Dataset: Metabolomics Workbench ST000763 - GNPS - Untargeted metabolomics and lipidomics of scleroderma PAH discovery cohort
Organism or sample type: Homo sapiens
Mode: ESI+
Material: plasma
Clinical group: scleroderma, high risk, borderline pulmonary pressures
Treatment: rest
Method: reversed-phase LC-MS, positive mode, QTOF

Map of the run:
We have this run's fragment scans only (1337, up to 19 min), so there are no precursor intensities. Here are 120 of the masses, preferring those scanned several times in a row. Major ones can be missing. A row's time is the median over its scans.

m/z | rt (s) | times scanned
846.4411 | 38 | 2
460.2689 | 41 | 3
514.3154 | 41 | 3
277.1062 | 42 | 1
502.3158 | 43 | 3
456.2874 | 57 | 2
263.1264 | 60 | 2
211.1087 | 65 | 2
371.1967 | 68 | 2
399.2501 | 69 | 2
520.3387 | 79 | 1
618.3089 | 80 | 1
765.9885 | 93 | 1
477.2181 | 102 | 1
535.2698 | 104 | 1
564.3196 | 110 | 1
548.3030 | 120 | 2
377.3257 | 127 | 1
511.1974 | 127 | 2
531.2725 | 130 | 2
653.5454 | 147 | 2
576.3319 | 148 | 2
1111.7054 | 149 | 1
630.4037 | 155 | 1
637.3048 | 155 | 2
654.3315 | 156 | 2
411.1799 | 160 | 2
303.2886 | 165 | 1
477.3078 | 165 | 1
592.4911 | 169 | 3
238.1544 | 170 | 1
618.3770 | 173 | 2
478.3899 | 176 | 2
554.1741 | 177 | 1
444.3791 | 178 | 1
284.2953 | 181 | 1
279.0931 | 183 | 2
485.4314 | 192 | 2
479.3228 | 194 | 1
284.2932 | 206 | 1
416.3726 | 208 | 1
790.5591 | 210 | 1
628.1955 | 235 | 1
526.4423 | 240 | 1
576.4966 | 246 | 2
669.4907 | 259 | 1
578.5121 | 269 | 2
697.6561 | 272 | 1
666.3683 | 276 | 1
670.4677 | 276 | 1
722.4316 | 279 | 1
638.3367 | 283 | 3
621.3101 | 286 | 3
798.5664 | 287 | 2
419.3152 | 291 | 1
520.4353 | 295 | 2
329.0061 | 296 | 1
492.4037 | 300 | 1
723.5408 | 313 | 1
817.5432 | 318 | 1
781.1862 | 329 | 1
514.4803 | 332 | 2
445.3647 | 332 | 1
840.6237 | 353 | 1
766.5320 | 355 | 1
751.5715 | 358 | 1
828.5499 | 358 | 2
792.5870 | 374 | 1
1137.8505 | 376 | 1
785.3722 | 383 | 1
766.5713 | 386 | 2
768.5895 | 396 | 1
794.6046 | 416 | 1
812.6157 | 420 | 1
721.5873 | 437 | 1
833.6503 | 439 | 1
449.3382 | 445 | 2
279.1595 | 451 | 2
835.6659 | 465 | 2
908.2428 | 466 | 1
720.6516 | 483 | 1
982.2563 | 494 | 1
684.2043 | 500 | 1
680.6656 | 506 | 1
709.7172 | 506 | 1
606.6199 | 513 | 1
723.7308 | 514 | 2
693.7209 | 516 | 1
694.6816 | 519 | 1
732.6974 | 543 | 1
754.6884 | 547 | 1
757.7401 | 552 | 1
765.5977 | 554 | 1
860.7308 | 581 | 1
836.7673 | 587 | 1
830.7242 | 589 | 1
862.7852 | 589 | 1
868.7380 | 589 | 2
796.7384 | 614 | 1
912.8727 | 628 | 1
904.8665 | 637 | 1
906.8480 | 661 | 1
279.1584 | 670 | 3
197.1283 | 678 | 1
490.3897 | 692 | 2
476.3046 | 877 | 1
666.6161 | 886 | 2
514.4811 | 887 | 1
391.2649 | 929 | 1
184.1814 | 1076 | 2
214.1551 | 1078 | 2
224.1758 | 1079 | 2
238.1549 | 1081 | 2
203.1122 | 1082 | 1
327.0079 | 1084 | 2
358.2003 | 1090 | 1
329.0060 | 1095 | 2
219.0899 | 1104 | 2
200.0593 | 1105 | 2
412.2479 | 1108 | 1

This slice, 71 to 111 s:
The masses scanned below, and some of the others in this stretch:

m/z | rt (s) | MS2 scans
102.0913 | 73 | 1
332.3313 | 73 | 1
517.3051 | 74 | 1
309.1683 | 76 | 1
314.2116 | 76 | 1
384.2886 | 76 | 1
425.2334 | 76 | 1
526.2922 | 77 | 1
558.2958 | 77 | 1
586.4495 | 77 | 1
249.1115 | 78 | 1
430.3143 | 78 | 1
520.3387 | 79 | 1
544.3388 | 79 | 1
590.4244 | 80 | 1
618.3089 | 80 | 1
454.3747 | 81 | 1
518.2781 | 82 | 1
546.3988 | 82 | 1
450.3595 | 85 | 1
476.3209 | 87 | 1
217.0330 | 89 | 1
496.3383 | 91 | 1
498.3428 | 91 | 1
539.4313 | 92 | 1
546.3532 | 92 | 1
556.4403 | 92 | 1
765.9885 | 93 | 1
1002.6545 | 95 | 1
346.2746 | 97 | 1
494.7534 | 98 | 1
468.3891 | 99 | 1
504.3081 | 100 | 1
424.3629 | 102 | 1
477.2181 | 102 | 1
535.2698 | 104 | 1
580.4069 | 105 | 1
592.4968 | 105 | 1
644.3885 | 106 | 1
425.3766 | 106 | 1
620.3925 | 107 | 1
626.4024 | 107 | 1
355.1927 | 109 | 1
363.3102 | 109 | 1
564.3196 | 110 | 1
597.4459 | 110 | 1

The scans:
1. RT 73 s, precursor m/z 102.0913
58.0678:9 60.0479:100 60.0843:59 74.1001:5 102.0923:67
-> Best ion formula, uncertain: C5H12NO+.

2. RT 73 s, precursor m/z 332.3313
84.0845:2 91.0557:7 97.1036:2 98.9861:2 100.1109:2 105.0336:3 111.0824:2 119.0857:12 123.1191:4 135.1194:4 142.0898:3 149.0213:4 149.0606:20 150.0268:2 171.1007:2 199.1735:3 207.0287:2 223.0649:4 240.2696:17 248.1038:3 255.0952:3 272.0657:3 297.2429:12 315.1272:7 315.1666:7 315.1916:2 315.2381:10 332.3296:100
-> Best ion formula, uncertain: C23H42N+.

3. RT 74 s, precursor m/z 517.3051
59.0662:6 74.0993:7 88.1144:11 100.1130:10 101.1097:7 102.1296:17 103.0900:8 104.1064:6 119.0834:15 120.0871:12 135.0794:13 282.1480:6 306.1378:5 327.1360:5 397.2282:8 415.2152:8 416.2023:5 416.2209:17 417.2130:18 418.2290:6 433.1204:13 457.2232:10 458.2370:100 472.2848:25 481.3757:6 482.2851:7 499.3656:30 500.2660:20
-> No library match. No formula scored well. Losses from the precursor: CH3NO to 472.2848. By mass alone: 104.1064 C5H14NO+, 100.1130 C6H14N+.

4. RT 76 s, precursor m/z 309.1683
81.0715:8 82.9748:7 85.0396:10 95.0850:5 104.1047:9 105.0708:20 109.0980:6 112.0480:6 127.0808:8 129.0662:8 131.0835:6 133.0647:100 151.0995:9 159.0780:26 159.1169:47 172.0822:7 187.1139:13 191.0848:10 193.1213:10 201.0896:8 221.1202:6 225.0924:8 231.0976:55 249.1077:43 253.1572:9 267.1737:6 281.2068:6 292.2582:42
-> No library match. No formula scored well. By mass alone: 159.1169 C12H15+, 105.0708 C8H9+, 85.0396 C3H5N2O+.

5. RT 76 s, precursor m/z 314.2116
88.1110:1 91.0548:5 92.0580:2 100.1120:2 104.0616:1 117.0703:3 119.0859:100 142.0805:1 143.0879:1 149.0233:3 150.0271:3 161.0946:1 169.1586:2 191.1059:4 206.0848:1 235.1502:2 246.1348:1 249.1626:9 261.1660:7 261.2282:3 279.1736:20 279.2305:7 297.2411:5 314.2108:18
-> C20H28NO2+; most likely C20H24O2 as [M+NH4]+. No structure assigned.
Peaks: 91.0548: C7H7+ | 119.0859: C9H11+ (loss of C11H17NO2) | 191.1059: C12H15O2+ (loss of C8H13N) | 261.1660: C20H21+ (loss of 2 H2O + NH3) | 279.1736: C20H23O+ (loss of H2O + NH3) | 314.2108: precursor

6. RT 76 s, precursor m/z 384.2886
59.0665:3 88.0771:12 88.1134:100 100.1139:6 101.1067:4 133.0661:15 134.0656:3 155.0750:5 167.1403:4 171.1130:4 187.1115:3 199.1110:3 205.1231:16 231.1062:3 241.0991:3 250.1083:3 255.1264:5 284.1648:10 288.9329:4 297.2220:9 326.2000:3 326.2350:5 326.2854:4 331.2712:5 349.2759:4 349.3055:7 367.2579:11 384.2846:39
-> Best ion formula, uncertain: C25H38NO2+.
Peaks: 88.0771: C4H10NO+ | 88.1134: C5H14N+ | 133.0661: C9H9O+ | 205.1231: C13H17O2+ (loss of C12H21N) | 284.1648: C18H22NO2+ (loss of C7H16) | 297.2220: C21H29O+ (loss of C4H9NO)

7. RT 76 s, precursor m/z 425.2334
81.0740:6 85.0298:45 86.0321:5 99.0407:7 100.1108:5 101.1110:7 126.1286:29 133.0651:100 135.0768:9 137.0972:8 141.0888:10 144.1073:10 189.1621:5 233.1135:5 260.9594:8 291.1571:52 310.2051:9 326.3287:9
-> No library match. No formula scored well. By mass alone: 137.0972 C9H13O+, 126.1286 C8H16N+, 85.0298 C4H5O2+.

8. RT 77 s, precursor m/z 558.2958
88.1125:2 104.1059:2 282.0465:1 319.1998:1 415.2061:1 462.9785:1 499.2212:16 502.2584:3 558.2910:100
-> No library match. No formula scored well. Losses from the precursor: C3H9N to 499.2212. By mass alone: 88.1125 C5H14N+.

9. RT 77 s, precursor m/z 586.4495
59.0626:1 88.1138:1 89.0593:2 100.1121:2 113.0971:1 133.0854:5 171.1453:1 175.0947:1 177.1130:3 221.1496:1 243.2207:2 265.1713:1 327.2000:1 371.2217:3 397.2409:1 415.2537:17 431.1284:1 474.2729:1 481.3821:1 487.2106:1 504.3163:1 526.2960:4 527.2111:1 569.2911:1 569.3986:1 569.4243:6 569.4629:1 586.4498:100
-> C29H64NO10+; most likely C29H60O10 as [M+NH4]+. No structure assigned. Class: Organooxygen compounds. A better scan would help confirm this.
Chance of each structure for C29H60O10 [M+NH4]+: CCCCCCCCCCCOCCOCCOCCOCCOCCOCCOCCOCCOCCO (0.19) | CCCCCCCCCC(C)OCCOCCOCCOCCOCCOCCOCCOCCOCCO (in silico) (0.04) | other (0.77)
Peaks: 89.0593: C4H9O2+ | 113.0971: C7H13O+ | 133.0854: C6H13O3+ | 177.1130: C8H17O4+ | 415.2537: C18H39O10+ (loss of C11H25N) | 569.4243: C29H61O10+ (loss of NH3) | 586.4498: precursor

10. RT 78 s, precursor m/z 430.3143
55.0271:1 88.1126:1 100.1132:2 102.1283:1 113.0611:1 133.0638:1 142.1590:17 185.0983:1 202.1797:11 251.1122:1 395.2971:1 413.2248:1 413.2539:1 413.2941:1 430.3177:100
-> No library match. No formula scored well. By mass alone: 142.1590 C9H20N+, 113.0611 C6H9O2+, 102.1283 C6H16N+, 100.1132 C6H14N+, 88.1126 C5H14N+.

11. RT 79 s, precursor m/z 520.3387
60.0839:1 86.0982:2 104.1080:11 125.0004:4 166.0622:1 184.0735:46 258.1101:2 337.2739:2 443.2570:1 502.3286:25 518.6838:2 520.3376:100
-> Level 3: LPC 18:2 | C26H50NO7P | [M+H]+.
Peaks: 104.1080: C5H14NO+ | 125.0004: C2H6O4P+ | 184.0735: C5H15NO4P+ | 337.2739: C21H37O3+ (loss of C5H14NO4P) | 502.3286: C26H49NO6P+ (loss of H2O) | 520.3376: precursor

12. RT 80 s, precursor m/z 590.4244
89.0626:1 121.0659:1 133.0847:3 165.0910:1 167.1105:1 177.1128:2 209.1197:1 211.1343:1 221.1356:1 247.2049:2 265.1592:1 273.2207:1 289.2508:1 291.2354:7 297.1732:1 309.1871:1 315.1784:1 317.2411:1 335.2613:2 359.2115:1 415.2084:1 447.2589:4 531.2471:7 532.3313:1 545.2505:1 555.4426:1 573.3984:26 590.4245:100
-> [M+NH4]+ of C31H56O9; best candidate, uncertain: CCCCCCCCCc1ccc(OCCOCCOCCOCCOCCOCCOCCOCCO)cc1. A better scan would help confirm this.
Chance of each structure for C31H56O9 [M+NH4]+: CCCCCCCCCc1ccc(OCCOCCOCCOCCOCCOCCOCCOCCO)cc1 (0.55) | CCCCC(CCCC)c1ccc(OCCOCCOCCOCCOCCOCCOCCOCCO)cc1 (0.03) | other (0.42)
Peaks: 165.0910: C10H13O2+ | 247.2049: C17H27O+ | 447.2589: C22H39O9+ (loss of C9H21N) | 573.3984: C31H57O9+ (loss of NH3) | 590.4245: precursor

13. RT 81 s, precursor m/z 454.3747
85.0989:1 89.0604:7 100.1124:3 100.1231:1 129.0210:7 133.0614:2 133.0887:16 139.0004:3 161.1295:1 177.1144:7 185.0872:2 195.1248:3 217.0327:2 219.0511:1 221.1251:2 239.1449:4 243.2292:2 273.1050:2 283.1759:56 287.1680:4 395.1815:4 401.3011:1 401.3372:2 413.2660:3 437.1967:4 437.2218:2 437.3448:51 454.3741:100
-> Ion formula C23H52NO7+; adduct and structure open.
Peaks: 89.0604: C4H9O2+ | 177.1144: C11H15NO+• | 283.1759: C12H27O7+ (loss of C11H25N) | 454.3741: precursor

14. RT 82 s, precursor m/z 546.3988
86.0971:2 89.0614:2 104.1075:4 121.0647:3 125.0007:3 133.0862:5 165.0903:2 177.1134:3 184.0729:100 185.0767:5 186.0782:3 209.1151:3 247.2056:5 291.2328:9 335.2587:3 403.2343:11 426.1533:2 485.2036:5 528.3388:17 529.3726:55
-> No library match. No formula scored well. Losses from the precursor: NH3 to 529.3726.

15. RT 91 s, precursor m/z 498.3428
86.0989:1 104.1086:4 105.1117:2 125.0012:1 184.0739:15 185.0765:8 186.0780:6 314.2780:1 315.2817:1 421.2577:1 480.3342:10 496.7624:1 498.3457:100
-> Best ion formula, uncertain: C24H51NO7P+. What was isolated is the M+2 isotope of that ion.

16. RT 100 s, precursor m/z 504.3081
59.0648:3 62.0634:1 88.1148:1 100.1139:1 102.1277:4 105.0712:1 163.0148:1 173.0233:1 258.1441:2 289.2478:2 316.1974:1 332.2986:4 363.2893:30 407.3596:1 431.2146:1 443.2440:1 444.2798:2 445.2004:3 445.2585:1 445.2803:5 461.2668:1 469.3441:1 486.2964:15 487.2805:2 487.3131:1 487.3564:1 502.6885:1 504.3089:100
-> Lipid: LPE 20:3 (C25H46NO7P, [M+H]+).
Peaks: 102.1277: C6H16N+ | 363.2893: C23H39O3+ (loss of C2H8NO4P) | 486.2964: C25H45NO6P+ (loss of H2O) | 487.2805: C25H44O7P+ (loss of NH3) | 504.3089: precursor

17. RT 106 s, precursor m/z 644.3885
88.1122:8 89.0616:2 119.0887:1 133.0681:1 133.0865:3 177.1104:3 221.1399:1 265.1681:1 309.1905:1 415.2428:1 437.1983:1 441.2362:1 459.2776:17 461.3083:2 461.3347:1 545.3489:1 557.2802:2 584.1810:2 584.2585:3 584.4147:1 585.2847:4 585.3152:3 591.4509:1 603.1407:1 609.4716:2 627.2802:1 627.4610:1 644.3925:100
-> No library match. No formula scored well. Losses from the precursor: C3H9N to 585.3152. By mass alone: 88.1122 C5H14N+.

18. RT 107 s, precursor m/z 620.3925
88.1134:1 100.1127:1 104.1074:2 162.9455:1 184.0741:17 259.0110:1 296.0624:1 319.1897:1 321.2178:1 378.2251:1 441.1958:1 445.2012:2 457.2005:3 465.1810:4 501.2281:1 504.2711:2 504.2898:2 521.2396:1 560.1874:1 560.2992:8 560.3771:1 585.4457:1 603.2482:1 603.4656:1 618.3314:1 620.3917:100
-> Ion formula C31H59NO9P+; adduct and structure open.
Peaks: 88.1134: C5H14N+ | 100.1127: C6H14N+ | 104.1074: C5H14NO+ | 184.0741: C5H15NO4P+ | 319.1897: C19H27O4+ | 321.2178: C16H34O4P+ | 504.2711: C24H43NO8P+ (loss of C7H16O) | 504.2898: C28H43NO5P+ | 620.3917: precursor

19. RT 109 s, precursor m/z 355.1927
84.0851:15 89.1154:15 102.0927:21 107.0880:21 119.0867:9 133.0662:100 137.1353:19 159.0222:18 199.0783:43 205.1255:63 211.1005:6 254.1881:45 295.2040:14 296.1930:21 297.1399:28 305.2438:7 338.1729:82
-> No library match. No formula scored well. By mass alone: 119.0867 C9H11+, 102.0927 C5H12NO+.

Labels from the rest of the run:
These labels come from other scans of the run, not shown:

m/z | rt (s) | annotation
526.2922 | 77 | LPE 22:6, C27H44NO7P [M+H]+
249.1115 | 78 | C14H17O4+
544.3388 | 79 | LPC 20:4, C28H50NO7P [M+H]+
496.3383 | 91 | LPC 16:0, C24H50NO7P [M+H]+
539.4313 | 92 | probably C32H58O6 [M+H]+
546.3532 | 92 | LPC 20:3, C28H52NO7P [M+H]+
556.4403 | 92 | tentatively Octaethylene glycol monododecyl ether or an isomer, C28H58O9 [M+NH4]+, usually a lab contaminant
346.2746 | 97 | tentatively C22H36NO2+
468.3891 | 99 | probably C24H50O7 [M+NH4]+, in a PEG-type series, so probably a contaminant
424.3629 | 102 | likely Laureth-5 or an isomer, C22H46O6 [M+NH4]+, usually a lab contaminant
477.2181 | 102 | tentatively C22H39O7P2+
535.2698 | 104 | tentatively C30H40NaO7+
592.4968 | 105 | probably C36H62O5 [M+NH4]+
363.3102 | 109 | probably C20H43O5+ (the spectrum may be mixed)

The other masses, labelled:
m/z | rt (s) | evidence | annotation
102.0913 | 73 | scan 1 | tentatively C5H12NO+
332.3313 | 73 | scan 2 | tentatively C23H42N+
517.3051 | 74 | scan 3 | unlabelled
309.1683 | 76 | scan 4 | unlabelled
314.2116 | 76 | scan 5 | probably C20H24O2 [M+NH4]+
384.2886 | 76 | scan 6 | tentatively C25H38NO2+
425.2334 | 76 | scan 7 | unlabelled
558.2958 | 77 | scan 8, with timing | probably [M+K]+ of the molecule that gives 520.3387 (LPC 18:2)
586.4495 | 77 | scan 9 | probably C29H60O10 [M+NH4]+
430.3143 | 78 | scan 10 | unlabelled
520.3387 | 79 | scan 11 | LPC 18:2, C26H50NO7P [M+H]+
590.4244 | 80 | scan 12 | tentatively CCCCCCCCCc1ccc(OCCOCCOCCOCCOCCOCCOCCOCCO)cc1, C31H56O9 [M+NH4]+, usually a lab contaminant
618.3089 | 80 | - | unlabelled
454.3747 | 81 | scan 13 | C23H52NO7+
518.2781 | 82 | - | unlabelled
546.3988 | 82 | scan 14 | unlabelled
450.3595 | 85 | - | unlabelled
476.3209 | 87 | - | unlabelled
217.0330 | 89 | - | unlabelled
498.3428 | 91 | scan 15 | perhaps an isotope peak of C24H51NO7P+
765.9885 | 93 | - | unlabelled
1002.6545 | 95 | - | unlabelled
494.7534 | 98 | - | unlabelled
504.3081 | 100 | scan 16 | LPE 20:3, C25H46NO7P [M+H]+
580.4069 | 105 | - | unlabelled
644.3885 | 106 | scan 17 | unlabelled
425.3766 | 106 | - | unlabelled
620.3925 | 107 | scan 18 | C31H59NO9P+
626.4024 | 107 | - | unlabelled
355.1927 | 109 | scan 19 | unlabelled
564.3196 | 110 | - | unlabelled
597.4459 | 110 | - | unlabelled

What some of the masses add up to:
- At 79 s, 2 masses probably come from one molecule, LPC 18:2 (C26H50NO7P): 520.3387 [M+H]+ and 558.2958 [M+K]+.